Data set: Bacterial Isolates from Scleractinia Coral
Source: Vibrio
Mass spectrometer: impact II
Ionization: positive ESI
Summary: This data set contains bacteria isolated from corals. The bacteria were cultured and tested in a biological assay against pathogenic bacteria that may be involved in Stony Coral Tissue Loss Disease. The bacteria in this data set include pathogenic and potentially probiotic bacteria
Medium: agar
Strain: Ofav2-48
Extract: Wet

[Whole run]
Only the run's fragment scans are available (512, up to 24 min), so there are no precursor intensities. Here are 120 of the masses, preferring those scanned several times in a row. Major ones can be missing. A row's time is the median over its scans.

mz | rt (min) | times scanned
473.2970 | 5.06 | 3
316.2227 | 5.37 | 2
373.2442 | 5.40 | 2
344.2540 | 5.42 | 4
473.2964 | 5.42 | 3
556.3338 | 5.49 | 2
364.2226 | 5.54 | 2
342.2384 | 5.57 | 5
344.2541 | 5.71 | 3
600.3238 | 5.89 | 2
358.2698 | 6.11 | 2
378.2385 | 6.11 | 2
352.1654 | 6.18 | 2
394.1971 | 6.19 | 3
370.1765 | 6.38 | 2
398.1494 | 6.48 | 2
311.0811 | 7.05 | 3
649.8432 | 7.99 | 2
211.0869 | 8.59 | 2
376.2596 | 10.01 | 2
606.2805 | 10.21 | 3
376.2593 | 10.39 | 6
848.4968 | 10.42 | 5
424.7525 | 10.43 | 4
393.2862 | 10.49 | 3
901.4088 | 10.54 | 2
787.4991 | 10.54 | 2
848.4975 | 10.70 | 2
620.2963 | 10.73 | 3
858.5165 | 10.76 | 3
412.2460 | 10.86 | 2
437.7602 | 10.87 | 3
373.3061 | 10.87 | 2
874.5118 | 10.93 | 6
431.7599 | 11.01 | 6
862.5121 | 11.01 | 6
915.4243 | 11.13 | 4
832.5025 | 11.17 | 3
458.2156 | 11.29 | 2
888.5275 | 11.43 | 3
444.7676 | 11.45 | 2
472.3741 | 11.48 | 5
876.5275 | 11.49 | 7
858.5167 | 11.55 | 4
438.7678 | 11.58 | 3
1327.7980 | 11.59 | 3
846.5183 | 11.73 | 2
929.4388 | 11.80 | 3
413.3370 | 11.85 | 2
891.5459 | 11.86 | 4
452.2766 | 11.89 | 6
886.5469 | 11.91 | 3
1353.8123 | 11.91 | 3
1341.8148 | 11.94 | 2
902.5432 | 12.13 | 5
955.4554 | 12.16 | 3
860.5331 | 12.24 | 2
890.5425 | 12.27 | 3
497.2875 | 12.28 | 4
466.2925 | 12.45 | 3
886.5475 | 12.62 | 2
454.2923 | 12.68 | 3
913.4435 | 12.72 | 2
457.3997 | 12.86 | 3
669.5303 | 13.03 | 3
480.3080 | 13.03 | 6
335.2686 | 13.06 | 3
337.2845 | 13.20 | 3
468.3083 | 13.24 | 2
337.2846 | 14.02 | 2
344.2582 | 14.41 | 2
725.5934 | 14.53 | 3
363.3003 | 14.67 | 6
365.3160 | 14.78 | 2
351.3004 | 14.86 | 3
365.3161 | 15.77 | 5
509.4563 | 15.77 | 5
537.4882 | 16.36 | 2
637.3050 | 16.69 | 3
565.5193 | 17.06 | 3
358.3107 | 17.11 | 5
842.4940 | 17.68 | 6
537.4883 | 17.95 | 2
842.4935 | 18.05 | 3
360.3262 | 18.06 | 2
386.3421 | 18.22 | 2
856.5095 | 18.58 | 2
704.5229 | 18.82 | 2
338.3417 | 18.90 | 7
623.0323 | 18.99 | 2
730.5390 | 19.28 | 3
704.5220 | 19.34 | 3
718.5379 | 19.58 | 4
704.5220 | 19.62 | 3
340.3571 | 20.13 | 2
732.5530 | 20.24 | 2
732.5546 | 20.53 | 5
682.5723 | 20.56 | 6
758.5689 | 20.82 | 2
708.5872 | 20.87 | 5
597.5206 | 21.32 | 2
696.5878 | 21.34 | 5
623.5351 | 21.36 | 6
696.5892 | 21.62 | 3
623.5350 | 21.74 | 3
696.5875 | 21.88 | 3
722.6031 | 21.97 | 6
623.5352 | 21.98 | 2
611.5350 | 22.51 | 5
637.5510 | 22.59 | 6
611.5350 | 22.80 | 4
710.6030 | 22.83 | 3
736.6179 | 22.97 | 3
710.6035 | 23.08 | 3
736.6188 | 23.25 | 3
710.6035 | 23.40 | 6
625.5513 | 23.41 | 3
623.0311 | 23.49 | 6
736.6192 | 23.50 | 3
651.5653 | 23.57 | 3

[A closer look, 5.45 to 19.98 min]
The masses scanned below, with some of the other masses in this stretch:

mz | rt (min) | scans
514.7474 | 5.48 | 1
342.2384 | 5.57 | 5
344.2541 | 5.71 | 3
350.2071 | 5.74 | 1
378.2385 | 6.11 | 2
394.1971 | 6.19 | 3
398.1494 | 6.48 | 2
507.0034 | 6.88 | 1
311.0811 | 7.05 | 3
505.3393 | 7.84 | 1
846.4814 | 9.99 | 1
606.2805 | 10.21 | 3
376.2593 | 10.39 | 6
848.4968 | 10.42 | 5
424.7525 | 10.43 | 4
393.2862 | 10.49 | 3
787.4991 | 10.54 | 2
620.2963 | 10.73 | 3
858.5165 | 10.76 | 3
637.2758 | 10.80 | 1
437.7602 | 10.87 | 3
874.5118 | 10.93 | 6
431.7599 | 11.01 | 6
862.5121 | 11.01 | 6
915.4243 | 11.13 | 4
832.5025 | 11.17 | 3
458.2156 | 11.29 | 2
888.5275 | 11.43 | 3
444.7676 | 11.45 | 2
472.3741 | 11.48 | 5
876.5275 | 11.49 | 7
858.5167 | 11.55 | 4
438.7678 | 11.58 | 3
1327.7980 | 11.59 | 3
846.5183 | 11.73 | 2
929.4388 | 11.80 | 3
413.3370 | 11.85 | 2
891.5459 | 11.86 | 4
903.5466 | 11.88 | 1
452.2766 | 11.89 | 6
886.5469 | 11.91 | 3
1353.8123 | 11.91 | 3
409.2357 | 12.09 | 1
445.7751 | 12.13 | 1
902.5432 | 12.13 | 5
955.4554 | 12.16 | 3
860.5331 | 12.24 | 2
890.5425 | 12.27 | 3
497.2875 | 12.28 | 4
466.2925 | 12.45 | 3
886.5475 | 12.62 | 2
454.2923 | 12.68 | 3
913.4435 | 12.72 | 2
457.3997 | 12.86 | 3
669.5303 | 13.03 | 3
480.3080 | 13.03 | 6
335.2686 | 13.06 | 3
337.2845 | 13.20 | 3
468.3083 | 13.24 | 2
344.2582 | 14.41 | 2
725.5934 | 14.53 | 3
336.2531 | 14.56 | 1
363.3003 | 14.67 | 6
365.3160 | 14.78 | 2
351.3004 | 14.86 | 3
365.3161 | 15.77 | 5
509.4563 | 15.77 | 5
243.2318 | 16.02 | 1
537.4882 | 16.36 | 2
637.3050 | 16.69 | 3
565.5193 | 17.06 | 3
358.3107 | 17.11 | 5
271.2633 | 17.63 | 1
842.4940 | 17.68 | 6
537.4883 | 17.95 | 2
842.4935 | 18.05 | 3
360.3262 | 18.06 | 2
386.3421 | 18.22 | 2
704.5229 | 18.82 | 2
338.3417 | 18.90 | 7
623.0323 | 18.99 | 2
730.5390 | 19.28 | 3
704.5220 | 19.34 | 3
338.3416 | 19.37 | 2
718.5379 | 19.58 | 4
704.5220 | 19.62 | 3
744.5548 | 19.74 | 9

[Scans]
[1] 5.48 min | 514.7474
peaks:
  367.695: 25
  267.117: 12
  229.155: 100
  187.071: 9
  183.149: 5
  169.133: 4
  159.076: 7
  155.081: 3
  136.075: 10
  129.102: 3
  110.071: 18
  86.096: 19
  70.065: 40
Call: Low-mass fragments fit 159.076 C6H11N2O3+, 86.096 C5H12N+, 70.065 C4H8N+. Commonly read as 86.096 (leucine or isoleucine immonium), 70.065 (proline immonium), though other structures fit. Formula: undetermined. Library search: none.

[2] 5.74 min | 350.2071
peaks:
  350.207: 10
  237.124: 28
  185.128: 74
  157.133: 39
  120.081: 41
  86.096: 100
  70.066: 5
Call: Fragments: 237.124 C12H17N2O3+, 185.128 C9H17N2O2+, 157.133 C8H17N2O+, 120.081 C8H10N+, 86.096 C5H12N+, 70.066 C4H8N+. [M+H]+ of C18H27N3O4; probably Ile-Ala-Phe, CCC(C)C(N)C(=O)NC(C)C(=O)NC(Cc1ccccc1)C(=O)O or a near isomer. Likely class: Polypeptides.

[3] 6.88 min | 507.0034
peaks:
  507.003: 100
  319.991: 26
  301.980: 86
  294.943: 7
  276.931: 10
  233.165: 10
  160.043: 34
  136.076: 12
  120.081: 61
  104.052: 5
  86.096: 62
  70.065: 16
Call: Low-mass fragments fit 120.081 C8H10N+, 86.096 C5H12N+, 70.065 C4H8N+. Commonly read as 120.081 (phenylalanine immonium), 86.096 (leucine or isoleucine immonium), 70.065 (proline immonium), though other structures fit. Formula: undetermined. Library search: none.

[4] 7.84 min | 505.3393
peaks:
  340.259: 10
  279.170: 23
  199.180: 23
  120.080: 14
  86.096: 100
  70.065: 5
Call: Assigned product ions: 340.259 C18H34N3O3+, 279.170 C15H23N2O3+, 199.180 C11H23N2O+, 120.080 C8H10N+, 86.096 C5H12N+, 70.065 C4H8N+. Best ion formula, uncertain: C27H45N4O5+.

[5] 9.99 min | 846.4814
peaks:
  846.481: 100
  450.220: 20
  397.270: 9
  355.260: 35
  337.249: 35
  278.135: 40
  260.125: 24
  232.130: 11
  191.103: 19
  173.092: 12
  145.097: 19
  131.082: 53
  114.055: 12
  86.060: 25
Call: Assigned ions: 337.249 C19H33N2O3+, 145.097 C6H13N2O2+, 131.082 C5H11N2O2+, 86.060 C4H8NO+. Best ion formula, uncertain: C38H68N7O14+.

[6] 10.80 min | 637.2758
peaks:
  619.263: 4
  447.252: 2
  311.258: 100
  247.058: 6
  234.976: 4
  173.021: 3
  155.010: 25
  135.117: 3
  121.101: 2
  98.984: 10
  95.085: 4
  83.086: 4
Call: Candidate ion formulas, none certain: C37H42NaO8+ 0.21. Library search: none.

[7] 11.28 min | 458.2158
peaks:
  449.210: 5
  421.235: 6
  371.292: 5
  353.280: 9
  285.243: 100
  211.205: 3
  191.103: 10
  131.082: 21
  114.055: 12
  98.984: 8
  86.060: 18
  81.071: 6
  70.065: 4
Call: Low-mass fragments fit 114.055 C5H8NO2+, 86.060 C4H8NO+, 81.071 C6H9+. Formula: undetermined. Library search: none.

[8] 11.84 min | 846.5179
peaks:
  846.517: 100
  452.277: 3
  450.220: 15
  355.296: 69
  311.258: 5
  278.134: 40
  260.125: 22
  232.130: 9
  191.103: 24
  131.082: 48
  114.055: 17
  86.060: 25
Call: Assigned product ions: 355.296 C20H39N2O3+, 131.082 C5H11N2O2+, 86.060 C4H8NO+. C39H72N7O13+; most likely C39H71N7O13 as [M+H]+. No structure assigned. Likely class: Carboxylic acids and derivatives.
Chance of each structure for C39H71N7O13 [M+H]+:
- 11% CCCCCCCCCCCCCCC(=O)NC(CCCN(O)C(C)=O)C(=O)NC(CCCN(O)C(C)=O)C(=O)NC(CO)C(=O)NC(CCCN(O)C(C)=O)C(=O)O (in silico)
- 6% CC(=O)N(O)CCCC(NC(=O)C(CO)NC(=O)C(CCCN(O)C(C)=O)NC(=O)C(CCCN(O)C(C)=O)NC(=O)CCCCCCCCCCCC(C)C)C(=O)O (in silico)
- 3% CCC(C)CCCCCCCCCCC(=O)NC(CCCN(O)C(C)=O)C(=O)NC(CCCN(O)C(C)=O)C(=O)NC(CO)C(=O)NC(CCCN(O)C(C)=O)C(=O)O (in silico)
- 80% not listed

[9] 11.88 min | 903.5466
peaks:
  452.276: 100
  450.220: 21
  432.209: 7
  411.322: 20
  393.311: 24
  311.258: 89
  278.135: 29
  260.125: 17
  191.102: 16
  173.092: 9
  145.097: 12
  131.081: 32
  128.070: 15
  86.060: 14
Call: Likely the lipid LPE 16:1 (C21H42NO7P, [2M+H]+). Another ion of the same compound would help confirm this.

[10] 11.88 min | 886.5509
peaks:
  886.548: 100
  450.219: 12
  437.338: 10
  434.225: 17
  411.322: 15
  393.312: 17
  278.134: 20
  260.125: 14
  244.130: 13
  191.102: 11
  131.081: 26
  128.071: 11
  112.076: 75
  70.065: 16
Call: Low-mass fragments fit 131.081 C5H11N2O2+, 70.065 C4H8N+. Commonly read as 70.065 (proline immonium), though other structures fit. Formula: undetermined. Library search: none.

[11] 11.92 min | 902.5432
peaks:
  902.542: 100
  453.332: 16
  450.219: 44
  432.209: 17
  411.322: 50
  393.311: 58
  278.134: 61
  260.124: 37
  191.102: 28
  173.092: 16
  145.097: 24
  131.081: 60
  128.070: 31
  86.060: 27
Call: Fragment formulas: 393.311 C23H41N2O3+, 131.081 C5H11N2O2+, 128.070 C6H10NO2+. C42H76N7O14+; most likely C42H75N7O14 as [M+H]+. No structure assigned.
Chance of each structure for C42H75N7O14 [M+H]+:
- 11% CCCCCCC=CCCCCCCCC(O)CC(=O)NC(CCCN(O)C(C)=O)C(=O)NC(CCCN(O)C(C)=O)C(=O)NC(CO)C(=O)NC(CCCN(O)C(C)=O)C(=O)O (in silico)
- 89% not listed

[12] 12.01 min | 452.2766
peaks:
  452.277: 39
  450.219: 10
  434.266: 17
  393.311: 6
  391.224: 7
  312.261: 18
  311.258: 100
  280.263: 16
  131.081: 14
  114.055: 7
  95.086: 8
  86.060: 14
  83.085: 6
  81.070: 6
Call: Appears at about the same time as scan 9, and the two masses fit one molecule, C21H42NO7P, as [2M+H]+ there and [M+H]+ here. Level 3: LPE 16:1 | C21H42NO7P | [M+H]+.

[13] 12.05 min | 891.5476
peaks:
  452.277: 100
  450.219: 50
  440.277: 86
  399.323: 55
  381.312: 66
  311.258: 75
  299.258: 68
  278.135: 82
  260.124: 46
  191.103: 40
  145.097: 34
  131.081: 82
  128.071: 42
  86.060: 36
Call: Best ion formula, uncertain: C41H76N7O14+. What was isolated is the M+1 isotope of that ion.

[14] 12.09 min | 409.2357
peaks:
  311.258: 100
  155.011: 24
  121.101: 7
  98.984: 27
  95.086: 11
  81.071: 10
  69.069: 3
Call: Precursor loses H3PO4 to 311.258. Fragments: 311.258 C19H35O3+, 98.984 H4O4P+. Tentatively the lipid LPA 16:1 (C19H37O7P, [M+H]+).

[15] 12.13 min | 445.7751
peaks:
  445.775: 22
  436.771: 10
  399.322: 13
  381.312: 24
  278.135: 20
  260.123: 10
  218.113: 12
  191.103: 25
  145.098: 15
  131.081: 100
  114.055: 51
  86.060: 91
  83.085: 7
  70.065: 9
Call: Low-mass fragments fit 131.081 C5H11N2O2+, 114.055 C5H8NO2+, 86.060 C4H8NO+, 83.085 C6H11+, 70.065 C4H8N+. Formula: undetermined. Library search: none.

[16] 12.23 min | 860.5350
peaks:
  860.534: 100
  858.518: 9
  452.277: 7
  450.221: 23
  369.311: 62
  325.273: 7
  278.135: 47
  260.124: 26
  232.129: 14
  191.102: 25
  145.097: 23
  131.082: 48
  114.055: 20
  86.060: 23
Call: Assigned ions: 369.311 C21H41N2O3+, 191.102 C7H15N2O4+, 145.097 C6H13N2O2+, 131.082 C5H11N2O2+. C40H74N7O13+; most likely C40H73N7O13 as [M+H]+. No structure assigned.
Chance of each structure for C40H73N7O13 [M+H]+:
- 20% CCCCCCCCCCCCCCCC(=O)NC(CCCN(O)C(C)=O)C(=O)NC(CCCN(O)C(C)=O)C(=O)NC(CO)C(=O)NC(CCCN(O)C(C)=O)C(=O)O (in silico)
- 80% not listed

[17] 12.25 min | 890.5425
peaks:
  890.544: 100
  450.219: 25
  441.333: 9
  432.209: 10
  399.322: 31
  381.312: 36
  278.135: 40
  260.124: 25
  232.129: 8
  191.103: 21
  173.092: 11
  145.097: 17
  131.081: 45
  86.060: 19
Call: Best ion formula, uncertain: C41H76N7O14+.

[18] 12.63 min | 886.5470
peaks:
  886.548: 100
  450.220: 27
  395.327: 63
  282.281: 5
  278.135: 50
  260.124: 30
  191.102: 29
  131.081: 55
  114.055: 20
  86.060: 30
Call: Low-mass fragments fit 131.081 C5H11N2O2+, 114.055 C5H8NO2+, 86.060 C4H8NO+. Formula: undetermined. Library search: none.

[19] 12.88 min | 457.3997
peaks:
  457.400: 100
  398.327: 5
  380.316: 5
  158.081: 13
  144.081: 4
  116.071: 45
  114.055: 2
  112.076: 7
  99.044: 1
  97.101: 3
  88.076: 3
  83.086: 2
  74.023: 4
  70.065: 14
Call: Precursor loses C3H9N to 398.327. Candidate ion formulas, none certain: C26H53N2O4+ 0.62. If right, neutral C26H52N2O4, [M+H]+. Assuming C26H53N2O4+: assigned product ions: 398.327 C23H44NO4+, 380.316 C23H42NO3+, 158.081 C7H12NO3+, 116.071 C5H10NO2+, 112.076 C6H10NO+, 70.065 C4H8N+. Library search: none.

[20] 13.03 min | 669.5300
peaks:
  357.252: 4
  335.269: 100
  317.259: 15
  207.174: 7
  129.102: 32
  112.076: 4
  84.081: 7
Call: Assigned product ions: 335.269 C20H35N2O2+, 317.259 C20H33N2O+, 207.174 C14H23O+, 129.102 C6H13N2O+, 84.081 C5H10N+. Best ion formula, uncertain: C40H69N4O4+. Likely class: Carboxylic acids and derivatives.

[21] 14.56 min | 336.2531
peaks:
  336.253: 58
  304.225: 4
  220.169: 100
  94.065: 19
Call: Fragment formulas: 220.169 C14H22NO+, 94.065 C6H8N+. C20H34NO3+; most likely C20H33NO3 as [M+H]+. No structure assigned.

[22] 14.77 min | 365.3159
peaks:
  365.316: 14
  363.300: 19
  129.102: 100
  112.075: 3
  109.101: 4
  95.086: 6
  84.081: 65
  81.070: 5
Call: Assigned ions: 129.102 C6H13N2O+, 95.086 C7H11+, 84.081 C5H10N+. C22H41N2O2+; most likely C22H40N2O2 as [M+H]+. No structure assigned. Likely class: Carboxylic acids and derivatives.
Chance of each structure for C22H40N2O2 [M+H]+:
- 17% CCCCCCCCCCCCCC=CC(=O)NC1CCCCNC1=O (in silico)
- 83% not listed

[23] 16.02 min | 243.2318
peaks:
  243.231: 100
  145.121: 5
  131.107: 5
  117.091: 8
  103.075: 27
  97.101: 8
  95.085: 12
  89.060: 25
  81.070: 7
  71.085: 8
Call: Fragments: 103.075 C5H11O2+, 95.085 C7H11+. [M+H]+ of C15H30O2; probably Pentadecanoic acid, CCCCCCCCCCCCCCC(=O)O or a near isomer. Likely class: Fatty Acyls.
Chance of each structure for C15H30O2 [M+H]+:
- 39% Pentadecanoic acid, CCCCCCCCCCCCCCC(=O)O
- 7% Methyl tetradecanoate, CCCCCCCCCCCCCC(=O)OC
- 54% not listed

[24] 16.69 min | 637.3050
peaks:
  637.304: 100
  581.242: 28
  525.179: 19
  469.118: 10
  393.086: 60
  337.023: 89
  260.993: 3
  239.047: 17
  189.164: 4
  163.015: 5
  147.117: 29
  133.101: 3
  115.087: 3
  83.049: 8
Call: Precursor loses C4H8 to 581.242. Tentatively CC(C)(C)c1ccc(OP2(=O)OCC3(CO2)COP(=O)(Oc2ccc(C(C)(C)C)cc2C(C)(C)C)OC3)c(C(C)(C)C)c1 (C33H50O8P2, [M+H]+).
Chance of each structure for C33H50O8P2 [M+H]+:
- 63% CC(C)(C)c1ccc(OP2(=O)OCC3(CO2)COP(=O)(Oc2ccc(C(C)(C)C)cc2C(C)(C)C)OC3)c(C(C)(C)C)c1
- 37% not listed

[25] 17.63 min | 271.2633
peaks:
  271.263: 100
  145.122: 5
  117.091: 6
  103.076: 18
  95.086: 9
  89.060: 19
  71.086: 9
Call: Fragment formulas: 103.076 C5H11O2+, 71.086 C5H11+. C17H35O2+; most likely C17H34O2 as [M+H]+. No structure assigned. Likely class: Fatty Acyls.
Chance of each structure for C17H34O2 [M+H]+:
- 21% FA 17:0, CCCCCCCCCCCCCCCCC(=O)O
- 8% Ethyl pentadecanoate, CCCCCCCCCCCCCCC(=O)OCC
- 71% not listed

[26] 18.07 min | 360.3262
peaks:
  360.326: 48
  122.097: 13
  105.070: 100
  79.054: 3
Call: Assigned ions: 122.097 C8H12N+, 105.070 C8H9+. Tentatively C16 0 N-Acyl 2-phenylethylamine, CCCCCCCCCCCCCCCC(=O)NCCc1ccccc1 or a related isomer (C24H41NO, [M+H]+).
Chance of each structure for C24H41NO [M+H]+:
- 22% C16 0 N-Acyl 2-phenylethylamine, CCCCCCCCCCCCCCCC(=O)NCCc1ccccc1
- 78% not listed

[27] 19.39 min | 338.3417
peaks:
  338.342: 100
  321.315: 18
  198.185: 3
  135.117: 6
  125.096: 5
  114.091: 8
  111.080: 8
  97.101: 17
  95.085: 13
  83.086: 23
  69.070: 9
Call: Precursor loses NH3 to 321.315. Fragment formulas: 321.315 C22H41O+, 114.091 C6H12NO+, 97.101 C7H13+, 95.085 C7H11+, 83.086 C6H11+, 69.070 C5H9+. C22H44NO+; most likely C22H43NO as [M+H]+. No structure assigned.

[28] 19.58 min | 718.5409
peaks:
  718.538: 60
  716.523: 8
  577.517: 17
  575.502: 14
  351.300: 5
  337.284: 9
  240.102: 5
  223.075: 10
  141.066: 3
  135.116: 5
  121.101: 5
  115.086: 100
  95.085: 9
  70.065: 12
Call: The ion is C39H77NO8P+. A better scan would help confirm this.

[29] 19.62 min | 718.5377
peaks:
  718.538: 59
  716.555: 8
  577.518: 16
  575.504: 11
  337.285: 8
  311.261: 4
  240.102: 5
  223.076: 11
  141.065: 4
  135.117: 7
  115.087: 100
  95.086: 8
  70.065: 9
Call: Precursor loses C2H8NO4P to 577.518. The ion is C39H77NO8P+. A better scan would help confirm this. Some main peaks are unassigned, so the spectrum may be mixed.

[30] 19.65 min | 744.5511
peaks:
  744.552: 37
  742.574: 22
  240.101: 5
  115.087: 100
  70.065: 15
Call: Best ion formula, uncertain: C47H71N5NaO+.

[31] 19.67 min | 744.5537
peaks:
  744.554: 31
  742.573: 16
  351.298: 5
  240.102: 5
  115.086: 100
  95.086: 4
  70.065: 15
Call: Best ion formula, uncertain: C47H71N5NaO+. A better scan would help confirm this.

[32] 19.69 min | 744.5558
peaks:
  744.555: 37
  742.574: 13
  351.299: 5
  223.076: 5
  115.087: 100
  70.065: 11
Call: Best ion formula, uncertain: C47H71N5NaO+. A better scan would help confirm this.

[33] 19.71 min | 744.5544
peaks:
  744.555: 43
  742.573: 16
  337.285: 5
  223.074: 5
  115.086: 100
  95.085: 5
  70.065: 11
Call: Best ion formula, uncertain: C47H71N5NaO+. A better scan would help confirm this.

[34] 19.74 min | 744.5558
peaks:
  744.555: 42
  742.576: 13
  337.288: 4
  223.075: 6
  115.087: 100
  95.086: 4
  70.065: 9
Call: Best ion formula, uncertain: C47H71N5NaO+. A better scan would help confirm this.

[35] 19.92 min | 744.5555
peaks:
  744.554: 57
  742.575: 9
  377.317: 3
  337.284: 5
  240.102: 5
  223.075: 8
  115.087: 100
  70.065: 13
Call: Best ion formula, uncertain: C47H71N5NaO+. A better scan would help confirm this.

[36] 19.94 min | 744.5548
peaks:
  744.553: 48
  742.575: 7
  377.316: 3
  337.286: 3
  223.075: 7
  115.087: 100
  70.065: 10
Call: Best ion formula, uncertain: C47H71N5NaO+. A better scan would help confirm this.

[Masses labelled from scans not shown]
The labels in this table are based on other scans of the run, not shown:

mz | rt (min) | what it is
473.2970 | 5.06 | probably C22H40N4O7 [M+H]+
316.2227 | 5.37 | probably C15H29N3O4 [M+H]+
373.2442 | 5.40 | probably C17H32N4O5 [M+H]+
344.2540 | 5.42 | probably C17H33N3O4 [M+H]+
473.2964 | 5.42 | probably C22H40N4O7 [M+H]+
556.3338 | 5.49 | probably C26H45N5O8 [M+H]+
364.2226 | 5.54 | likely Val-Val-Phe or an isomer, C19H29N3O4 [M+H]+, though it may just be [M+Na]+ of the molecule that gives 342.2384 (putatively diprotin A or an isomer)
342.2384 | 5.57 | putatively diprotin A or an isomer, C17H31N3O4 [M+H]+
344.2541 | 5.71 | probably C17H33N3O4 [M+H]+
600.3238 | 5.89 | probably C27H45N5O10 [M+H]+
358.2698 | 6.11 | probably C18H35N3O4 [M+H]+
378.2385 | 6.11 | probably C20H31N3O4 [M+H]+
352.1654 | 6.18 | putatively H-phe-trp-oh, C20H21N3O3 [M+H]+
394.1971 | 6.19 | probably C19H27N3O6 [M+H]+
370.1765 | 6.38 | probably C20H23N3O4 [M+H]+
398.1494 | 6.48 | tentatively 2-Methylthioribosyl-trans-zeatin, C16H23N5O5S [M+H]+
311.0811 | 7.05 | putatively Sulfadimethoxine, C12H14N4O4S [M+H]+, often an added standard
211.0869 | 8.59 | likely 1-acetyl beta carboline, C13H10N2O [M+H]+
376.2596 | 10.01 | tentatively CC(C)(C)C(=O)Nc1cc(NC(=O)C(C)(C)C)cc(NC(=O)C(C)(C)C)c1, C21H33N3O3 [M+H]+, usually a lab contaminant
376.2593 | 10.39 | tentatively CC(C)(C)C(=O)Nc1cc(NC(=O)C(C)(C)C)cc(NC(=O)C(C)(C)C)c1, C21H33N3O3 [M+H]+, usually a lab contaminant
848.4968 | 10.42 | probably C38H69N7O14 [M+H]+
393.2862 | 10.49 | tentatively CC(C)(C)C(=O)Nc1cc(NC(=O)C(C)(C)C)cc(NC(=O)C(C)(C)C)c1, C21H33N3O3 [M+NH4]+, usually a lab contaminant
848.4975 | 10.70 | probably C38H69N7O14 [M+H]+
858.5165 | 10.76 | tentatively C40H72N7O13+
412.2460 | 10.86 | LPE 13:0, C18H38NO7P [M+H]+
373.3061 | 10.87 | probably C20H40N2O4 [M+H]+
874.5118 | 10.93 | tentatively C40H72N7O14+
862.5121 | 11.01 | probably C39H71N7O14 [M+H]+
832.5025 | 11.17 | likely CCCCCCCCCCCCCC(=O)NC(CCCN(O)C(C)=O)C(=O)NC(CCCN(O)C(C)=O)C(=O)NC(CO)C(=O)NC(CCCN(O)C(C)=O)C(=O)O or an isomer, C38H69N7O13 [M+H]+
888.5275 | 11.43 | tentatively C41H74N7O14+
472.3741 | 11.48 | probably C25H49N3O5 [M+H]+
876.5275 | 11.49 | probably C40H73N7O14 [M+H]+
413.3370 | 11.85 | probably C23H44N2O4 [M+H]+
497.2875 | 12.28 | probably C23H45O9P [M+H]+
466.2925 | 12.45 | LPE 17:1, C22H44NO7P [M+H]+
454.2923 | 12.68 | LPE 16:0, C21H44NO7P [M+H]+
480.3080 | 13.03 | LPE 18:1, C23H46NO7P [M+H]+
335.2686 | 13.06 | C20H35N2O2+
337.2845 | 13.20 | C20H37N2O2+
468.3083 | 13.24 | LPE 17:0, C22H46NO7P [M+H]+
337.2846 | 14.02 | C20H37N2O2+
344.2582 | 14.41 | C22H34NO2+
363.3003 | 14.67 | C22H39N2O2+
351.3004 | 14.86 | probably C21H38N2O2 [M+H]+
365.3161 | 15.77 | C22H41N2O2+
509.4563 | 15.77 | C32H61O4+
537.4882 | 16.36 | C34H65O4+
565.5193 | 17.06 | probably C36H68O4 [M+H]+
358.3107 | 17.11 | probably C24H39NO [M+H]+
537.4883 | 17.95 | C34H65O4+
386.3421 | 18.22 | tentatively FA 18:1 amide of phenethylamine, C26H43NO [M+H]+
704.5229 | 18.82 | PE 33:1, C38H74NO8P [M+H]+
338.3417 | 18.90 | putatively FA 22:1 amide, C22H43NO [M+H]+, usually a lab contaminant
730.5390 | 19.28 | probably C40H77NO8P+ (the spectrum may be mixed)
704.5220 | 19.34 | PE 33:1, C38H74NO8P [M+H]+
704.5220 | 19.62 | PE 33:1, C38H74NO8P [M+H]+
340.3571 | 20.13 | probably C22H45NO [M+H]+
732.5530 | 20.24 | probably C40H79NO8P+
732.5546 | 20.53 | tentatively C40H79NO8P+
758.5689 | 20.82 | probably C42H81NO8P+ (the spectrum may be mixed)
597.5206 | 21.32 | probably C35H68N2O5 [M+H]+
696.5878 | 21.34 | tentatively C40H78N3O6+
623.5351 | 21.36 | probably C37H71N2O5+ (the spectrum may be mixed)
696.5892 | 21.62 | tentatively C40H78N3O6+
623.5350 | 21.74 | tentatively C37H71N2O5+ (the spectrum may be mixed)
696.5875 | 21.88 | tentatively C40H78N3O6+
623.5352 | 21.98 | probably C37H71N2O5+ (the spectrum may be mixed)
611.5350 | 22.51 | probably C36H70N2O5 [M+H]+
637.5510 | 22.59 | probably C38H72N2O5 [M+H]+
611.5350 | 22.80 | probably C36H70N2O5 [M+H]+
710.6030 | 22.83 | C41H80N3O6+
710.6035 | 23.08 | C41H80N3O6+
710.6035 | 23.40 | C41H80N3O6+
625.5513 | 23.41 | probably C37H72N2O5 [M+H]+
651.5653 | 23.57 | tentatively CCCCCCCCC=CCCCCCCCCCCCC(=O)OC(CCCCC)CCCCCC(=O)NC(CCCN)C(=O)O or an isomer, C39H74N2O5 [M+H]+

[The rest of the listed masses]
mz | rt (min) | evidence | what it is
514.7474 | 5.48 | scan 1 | unknown
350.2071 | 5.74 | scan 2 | likely Ile-Ala-Phe or an isomer, C18H27N3O4 [M+H]+
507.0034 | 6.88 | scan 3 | unknown
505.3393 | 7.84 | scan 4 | tentatively C27H45N4O5+
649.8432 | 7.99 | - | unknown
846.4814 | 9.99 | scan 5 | tentatively C38H68N7O14+
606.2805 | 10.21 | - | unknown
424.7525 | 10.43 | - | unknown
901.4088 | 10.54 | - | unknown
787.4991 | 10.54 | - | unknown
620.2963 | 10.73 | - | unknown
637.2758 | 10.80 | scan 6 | unknown
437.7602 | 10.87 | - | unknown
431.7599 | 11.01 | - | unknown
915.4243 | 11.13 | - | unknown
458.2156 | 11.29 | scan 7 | unknown
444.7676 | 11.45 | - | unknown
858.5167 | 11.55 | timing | probably [M+H-H2O]+ of the molecule that gives 876.5275 (C40H73N7O14)
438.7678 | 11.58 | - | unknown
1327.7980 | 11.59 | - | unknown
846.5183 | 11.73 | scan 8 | probably C39H71N7O13 [M+H]+
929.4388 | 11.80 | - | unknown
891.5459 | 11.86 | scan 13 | perhaps an isotope peak of C41H76N7O14+
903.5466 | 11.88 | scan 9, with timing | probably [2M+H]+ of the molecule that gives 452.2766 (LPE 16:1)
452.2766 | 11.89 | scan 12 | LPE 16:1, C21H42NO7P [M+H]+
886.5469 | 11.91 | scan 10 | unknown
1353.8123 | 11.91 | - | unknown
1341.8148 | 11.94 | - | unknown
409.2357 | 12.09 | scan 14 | tentatively LPA 16:1, C19H37O7P [M+H]+
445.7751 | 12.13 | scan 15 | unknown
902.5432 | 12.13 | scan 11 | probably C42H75N7O14 [M+H]+
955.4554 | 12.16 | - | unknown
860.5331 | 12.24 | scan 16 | probably C40H73N7O13 [M+H]+
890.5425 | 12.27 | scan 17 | tentatively C41H76N7O14+
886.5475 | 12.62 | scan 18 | unknown
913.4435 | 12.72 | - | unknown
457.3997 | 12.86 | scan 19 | unknown
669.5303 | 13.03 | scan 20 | tentatively C40H69N4O4+
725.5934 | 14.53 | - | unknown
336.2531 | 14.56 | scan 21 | probably C20H33NO3 [M+H]+
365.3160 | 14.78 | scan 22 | probably C22H40N2O2 [M+H]+
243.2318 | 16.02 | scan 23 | likely Pentadecanoic acid or an isomer, C15H30O2 [M+H]+
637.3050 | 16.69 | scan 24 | tentatively CC(C)(C)c1ccc(OP2(=O)OCC3(CO2)COP(=O)(Oc2ccc(C(C)(C)C)cc2C(C)(C)C)OC3)c(C(C)(C)C)c1, C33H50O8P2 [M+H]+, usually a lab contaminant
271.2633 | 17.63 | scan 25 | probably C17H34O2 [M+H]+
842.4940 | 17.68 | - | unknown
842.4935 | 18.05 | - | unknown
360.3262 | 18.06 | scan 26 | tentatively C16 0 N-Acyl 2-phenylethylamine or an isomer, C24H41NO [M+H]+
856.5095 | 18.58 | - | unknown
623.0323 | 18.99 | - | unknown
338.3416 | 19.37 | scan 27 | probably C22H43NO [M+H]+
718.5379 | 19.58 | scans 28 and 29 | probably C39H77NO8P+
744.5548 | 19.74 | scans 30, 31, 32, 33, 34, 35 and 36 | tentatively C47H71N5NaO+
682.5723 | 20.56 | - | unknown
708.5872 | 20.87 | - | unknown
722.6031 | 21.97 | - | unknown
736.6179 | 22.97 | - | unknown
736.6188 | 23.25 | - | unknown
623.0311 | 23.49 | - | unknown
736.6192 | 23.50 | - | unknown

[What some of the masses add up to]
- At 11.49 min, 2 masses probably come from one molecule, C40H73N7O14: 876.5275 [M+H]+ and 858.5167 [M+H-H2O]+.
- At 11.89 min, 2 masses probably come from one molecule, LPE 16:1 (C21H42NO7P): 452.2766 [M+H]+ and 903.5466 [2M+H]+.